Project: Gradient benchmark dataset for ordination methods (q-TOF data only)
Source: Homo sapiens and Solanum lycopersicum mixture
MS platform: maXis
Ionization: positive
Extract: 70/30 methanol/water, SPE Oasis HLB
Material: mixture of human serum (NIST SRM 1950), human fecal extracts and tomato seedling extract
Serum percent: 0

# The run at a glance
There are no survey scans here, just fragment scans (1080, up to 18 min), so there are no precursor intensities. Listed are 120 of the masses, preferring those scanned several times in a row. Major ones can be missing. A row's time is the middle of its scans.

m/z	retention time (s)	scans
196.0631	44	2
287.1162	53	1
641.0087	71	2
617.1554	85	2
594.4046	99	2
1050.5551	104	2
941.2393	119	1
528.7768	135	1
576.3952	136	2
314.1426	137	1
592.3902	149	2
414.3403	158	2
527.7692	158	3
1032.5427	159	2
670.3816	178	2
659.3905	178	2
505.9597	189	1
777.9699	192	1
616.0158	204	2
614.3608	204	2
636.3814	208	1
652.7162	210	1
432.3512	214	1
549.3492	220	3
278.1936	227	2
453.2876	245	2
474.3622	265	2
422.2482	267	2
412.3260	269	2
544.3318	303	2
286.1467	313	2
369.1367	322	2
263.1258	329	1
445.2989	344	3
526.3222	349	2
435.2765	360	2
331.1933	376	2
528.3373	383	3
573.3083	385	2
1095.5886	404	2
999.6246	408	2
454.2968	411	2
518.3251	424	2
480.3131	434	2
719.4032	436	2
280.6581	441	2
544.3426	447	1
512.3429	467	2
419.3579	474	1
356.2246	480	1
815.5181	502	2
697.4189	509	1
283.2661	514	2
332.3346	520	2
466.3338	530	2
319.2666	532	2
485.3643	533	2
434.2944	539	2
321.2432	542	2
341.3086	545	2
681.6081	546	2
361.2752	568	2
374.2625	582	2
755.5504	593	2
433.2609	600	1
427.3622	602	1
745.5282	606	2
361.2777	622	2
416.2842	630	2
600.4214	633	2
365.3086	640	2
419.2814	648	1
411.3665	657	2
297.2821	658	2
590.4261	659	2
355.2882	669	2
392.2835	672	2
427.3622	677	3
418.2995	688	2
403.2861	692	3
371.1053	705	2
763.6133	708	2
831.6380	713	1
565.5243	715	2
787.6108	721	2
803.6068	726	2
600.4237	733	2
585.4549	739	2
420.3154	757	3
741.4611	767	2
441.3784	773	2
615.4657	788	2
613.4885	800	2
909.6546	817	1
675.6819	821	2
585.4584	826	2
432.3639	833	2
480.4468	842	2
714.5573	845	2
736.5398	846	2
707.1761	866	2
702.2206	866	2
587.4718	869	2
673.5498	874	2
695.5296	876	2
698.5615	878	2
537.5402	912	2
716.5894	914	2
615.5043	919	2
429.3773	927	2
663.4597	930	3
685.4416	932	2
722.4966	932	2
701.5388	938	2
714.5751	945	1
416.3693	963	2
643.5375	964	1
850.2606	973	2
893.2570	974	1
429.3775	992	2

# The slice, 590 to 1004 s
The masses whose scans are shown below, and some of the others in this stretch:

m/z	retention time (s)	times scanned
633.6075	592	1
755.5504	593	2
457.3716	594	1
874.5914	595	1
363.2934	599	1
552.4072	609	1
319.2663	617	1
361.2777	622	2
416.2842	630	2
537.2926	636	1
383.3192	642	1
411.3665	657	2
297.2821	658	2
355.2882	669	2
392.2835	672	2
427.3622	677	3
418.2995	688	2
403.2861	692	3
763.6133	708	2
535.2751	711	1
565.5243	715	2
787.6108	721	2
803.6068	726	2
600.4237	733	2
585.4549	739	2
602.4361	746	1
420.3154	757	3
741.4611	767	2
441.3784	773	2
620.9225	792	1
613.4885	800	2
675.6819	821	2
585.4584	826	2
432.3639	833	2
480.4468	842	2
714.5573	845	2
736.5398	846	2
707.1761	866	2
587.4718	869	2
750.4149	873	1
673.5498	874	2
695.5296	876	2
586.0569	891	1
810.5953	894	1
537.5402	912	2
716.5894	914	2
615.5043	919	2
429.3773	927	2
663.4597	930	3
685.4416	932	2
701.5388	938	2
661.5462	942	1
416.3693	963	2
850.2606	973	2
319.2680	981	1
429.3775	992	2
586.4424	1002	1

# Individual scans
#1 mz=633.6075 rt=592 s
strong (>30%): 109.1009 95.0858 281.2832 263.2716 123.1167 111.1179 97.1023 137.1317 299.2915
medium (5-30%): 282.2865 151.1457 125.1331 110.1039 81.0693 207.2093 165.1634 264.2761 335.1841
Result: Tentative composition C38H81O6+. This ion alone may not settle the call. Estimated probability 0.63.
Peak formulas, by exact mass: m/z 281.2832 C19H37O+ | m/z 165.1634 C12H21+ | m/z 125.1331 C9H17+ | m/z 123.1167 C9H15+ | m/z 111.1179 C8H15+ | m/z 109.1009 C8H13+ | m/z 97.1023 C7H13+ | m/z 95.0858 C7H11+ | m/z 81.0693 C6H9+

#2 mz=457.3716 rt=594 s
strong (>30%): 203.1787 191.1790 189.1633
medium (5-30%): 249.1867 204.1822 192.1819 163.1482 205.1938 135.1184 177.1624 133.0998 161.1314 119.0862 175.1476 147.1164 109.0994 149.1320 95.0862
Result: Ion formula C30H49O3+; adduct and structure open. This ion alone may not settle the call.

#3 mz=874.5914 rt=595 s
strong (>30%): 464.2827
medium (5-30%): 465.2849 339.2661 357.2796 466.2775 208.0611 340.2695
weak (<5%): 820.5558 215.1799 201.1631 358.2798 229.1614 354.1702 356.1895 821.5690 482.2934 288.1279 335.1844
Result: Likely formula C50H83NO9S ([M+H]+, ion C50H84NO9S+). Estimated probability 0.87. Class: Steroids and steroid derivatives.
Peak formulas, by exact mass: m/z 820.5558 C50H78NO6S+ | m/z 466.2775 C29H40NO2S+ | m/z 357.2796 C24H37O2+ | m/z 215.1799 C16H23+ | m/z 208.0611 C10H10NO4+
Possible structures for C50H83NO9S [M+H]+ (probability): CC(CCC(=O)OC1CCC2(C)C(CCC3C2CC(O)C2(C)C(C(C)CCC(=O)NCCS(=O)(=O)O)CCC32)C1)C1CCC2C3C(O)CC4CC(O)CCC4(C)C3CCC12C (0.21) | CC(CCC(=O)OC1CCC2(C)C(C1)CC(O)C1C2CCC2(C)C(C(C)CCC(=O)NCCS(=O)(=O)O)CCC12)C1CCC2C3C(O)CC4CC(O)CCC4(C)C3CCC12C (0.15) | CC(CCC(=O)OC1CCC2(C)C(CCC3C2CC(O)C2(C)C(C(C)CCC(=O)NCCS(=O)(=O)O)CCC32)C1)C1CCC2C3CCC4CC(O)CCC4(C)C3CC(O)C12C (in silico) (0.04) | CC(CCC(=O)OC1CC2CC(O)CCC2(C)C2CCC3(C)C(C(C)CCC(=O)NCCS(=O)(=O)O)CCC3C12)C1CCC2C3C(O)CC4CC(O)CCC4(C)C3CCC12C (0.03) | something else (0.57)

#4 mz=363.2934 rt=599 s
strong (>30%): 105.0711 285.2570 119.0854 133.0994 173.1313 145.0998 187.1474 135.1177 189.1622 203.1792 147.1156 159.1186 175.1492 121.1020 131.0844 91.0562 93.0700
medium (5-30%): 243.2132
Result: Fragments with one fitting formula: 135.1177 C10H15+, 121.1020 C9H13+, 119.0854 C9H11+, 93.0700 C7H9+.

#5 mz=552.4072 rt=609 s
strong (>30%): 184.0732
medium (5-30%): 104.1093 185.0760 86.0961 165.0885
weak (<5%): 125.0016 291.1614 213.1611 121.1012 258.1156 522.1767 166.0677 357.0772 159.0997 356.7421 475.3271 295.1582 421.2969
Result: A weak lead: LPC 20:0 or its isomer PC O-20:0, C28H58NO7P, [M+H]+. Estimated probability 0.58.
Peak formulas, by exact mass: m/z 184.0732 C5H15NO4P+ | m/z 86.0961 C5H12N+

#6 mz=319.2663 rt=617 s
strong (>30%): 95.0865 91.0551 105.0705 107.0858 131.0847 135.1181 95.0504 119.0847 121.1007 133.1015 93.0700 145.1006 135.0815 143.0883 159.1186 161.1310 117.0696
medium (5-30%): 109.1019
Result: Ion formula C21H35O2+; adduct and structure open. This ion alone may not settle the call. Estimated probability 0.92.
Peak formulas, by exact mass: m/z 145.1006 C11H13+ | m/z 135.0815 C9H11O+ | m/z 133.1015 C10H13+ | m/z 121.1007 C9H13+ | m/z 117.0696 C9H9+ | m/z 109.1019 C8H13+ | m/z 107.0858 C8H11+ | m/z 105.0705 C8H9+ | m/z 95.0865 C7H11+ | m/z 93.0700 C7H9+ | m/z 91.0551 C7H7+

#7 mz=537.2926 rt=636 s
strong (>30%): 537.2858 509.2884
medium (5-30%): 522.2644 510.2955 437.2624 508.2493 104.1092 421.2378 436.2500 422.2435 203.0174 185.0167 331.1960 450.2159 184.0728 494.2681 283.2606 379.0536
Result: Not annotated.

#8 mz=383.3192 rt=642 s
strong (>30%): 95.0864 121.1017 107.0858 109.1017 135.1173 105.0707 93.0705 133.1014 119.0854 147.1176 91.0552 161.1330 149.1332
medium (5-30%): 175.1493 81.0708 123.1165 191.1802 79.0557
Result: Likely formula C23H42O4 ([M+H]+, ion C23H43O4+). Estimated probability 0.96.
Peak formulas, by exact mass: m/z 191.1802 C14H23+ | m/z 175.1493 C13H19+ | m/z 161.1330 C12H17+ | m/z 149.1332 C11H17+ | m/z 147.1176 C11H15+ | m/z 135.1173 C10H15+ | m/z 133.1014 C10H13+ | m/z 123.1165 C9H15+ | m/z 121.1017 C9H13+ | m/z 119.0854 C9H11+ | m/z 109.1017 C8H13+ | m/z 107.0858 C8H11+ | m/z 105.0707 C8H9+ | m/z 95.0864 C7H11+ | m/z 93.0705 C7H9+ | m/z 91.0552 C7H7+ | m/z 81.0708 C6H9+

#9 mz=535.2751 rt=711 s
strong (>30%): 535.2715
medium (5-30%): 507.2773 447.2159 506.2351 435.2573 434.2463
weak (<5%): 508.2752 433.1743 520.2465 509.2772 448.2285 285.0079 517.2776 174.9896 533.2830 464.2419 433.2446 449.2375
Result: Tentative composition C33H35N4O3+.

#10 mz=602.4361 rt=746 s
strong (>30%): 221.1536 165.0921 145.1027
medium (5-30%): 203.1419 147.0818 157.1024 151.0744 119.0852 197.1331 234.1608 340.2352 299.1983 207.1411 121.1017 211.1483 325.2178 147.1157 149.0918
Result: Fragments with one fitting formula: 165.0921 C10H13O2+, 149.0918 C5H13N2O3+, 121.1017 C9H13+, 119.0852 C9H11+.

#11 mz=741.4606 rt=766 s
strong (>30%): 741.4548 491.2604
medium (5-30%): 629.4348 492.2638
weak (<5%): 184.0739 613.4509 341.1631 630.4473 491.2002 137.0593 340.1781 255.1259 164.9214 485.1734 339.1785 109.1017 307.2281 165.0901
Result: Fragments with one fitting formula: 109.1017 C8H13+.

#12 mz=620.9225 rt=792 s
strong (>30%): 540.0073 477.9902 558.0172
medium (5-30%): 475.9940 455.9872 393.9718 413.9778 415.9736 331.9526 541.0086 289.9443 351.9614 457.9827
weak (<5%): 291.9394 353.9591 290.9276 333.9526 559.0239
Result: Likely inorganic or metal-containing ion. Estimated probability 0.80.

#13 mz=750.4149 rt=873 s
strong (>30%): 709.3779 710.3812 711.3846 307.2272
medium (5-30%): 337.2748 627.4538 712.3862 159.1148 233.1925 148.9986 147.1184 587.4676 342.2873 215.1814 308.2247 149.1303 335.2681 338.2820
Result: No confident match or formula.

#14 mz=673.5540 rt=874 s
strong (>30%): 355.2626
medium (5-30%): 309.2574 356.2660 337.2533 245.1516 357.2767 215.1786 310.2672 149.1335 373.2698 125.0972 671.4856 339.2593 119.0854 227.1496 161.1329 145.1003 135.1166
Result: Fragments with one fitting formula: 161.1329 C12H17+, 149.1335 C11H17+, 135.1166 C10H15+, 119.0854 C9H11+.

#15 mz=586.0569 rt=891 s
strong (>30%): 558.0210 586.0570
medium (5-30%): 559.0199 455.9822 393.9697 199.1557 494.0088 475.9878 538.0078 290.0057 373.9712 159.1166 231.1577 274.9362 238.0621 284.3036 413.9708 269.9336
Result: Losses from the precursor: C2H4 to 558.0210. Fragments with one fitting formula: 159.1166 C12H15+.

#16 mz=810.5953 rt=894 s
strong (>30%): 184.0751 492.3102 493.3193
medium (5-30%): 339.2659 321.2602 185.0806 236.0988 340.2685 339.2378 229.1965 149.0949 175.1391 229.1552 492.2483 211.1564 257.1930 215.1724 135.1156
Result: No annotation.

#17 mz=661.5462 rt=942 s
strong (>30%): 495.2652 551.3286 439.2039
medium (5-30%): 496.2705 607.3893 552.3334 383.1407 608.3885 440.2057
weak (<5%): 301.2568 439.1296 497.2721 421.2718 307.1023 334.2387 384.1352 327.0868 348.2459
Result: Tentative composition C39H74NaO6+. Much of the strong signal is not assigned to this ion.

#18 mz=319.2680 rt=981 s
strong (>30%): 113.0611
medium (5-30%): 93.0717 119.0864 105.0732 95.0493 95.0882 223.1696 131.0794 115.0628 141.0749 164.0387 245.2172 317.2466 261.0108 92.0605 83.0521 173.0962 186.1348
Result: Fragments with one fitting formula: 119.0864 C9H11+, 95.0493 C6H7O+.

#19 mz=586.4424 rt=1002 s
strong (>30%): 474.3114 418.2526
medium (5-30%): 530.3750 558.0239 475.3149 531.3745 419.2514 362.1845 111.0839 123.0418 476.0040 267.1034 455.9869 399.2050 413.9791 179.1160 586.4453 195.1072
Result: Tentative composition C38H56N3O2+. Estimated probability 0.55.
Peak formulas, by exact mass: m/z 530.3750 C34H48N3O2+ | m/z 474.3114 C30H40N3O2+

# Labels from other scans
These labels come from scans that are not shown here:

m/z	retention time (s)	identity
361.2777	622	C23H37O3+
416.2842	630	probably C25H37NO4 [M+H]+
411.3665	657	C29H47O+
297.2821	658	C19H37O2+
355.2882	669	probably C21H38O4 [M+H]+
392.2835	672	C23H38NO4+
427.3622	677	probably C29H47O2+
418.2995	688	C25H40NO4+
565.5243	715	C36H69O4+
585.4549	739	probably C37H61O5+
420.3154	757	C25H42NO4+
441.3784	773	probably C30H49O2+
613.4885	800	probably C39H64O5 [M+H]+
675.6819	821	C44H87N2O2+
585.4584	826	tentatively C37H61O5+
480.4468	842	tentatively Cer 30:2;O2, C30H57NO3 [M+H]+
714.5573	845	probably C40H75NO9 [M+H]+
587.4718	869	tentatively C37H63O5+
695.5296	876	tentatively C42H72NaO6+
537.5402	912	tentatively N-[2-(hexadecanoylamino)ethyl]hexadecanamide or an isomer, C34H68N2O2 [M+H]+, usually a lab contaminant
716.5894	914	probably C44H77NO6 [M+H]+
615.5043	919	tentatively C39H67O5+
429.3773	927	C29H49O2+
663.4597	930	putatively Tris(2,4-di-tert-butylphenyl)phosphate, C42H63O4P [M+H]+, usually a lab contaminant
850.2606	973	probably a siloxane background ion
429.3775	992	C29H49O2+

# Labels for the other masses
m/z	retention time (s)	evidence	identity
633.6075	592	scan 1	tentatively C38H81O6+
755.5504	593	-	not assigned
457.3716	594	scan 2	probably C30H49O3+
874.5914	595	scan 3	probably C50H83NO9S [M+H]+
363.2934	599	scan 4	not assigned
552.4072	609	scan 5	tentatively LPC 20:0 or its isomer PC O-20:0, C28H58NO7P [M+H]+, often an added standard
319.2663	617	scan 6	probably C21H35O2+
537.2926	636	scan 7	not assigned
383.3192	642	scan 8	probably C23H42O4 [M+H]+
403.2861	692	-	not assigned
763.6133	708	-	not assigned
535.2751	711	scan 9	tentatively C33H35N4O3+
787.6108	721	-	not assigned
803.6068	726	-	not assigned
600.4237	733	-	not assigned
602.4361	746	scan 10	not assigned
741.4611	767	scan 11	not assigned
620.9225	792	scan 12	probably an inorganic or metal-containing ion
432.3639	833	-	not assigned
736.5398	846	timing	probably [M+Na]+ of the molecule that gives 714.5573 (C40H75NO9)
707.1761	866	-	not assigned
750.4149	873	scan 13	not assigned
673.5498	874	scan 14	not assigned
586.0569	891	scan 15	not assigned
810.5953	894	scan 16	not assigned
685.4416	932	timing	probably [M+Na]+ of the molecule that gives 663.4597 (putatively Tris(2,4-di-tert-butylphenyl)phosphate), usually a lab contaminant
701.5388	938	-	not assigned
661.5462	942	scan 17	tentatively C39H74NaO6+ (the spectrum may be mixed)
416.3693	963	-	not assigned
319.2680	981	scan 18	not assigned
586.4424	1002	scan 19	tentatively C38H56N3O2+

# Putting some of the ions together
- At 845 s, 2 masses probably come from one molecule, C40H75NO9: 714.5573 [M+H]+ and 736.5398 [M+Na]+.
- At 930 s, 2 masses probably come from one molecule, putatively Tris(2,4-di-tert-butylphenyl)phosphate (C42H63O4P), usually a lab contaminant: 663.4597 [M+H]+ and 685.4416 [M+Na]+.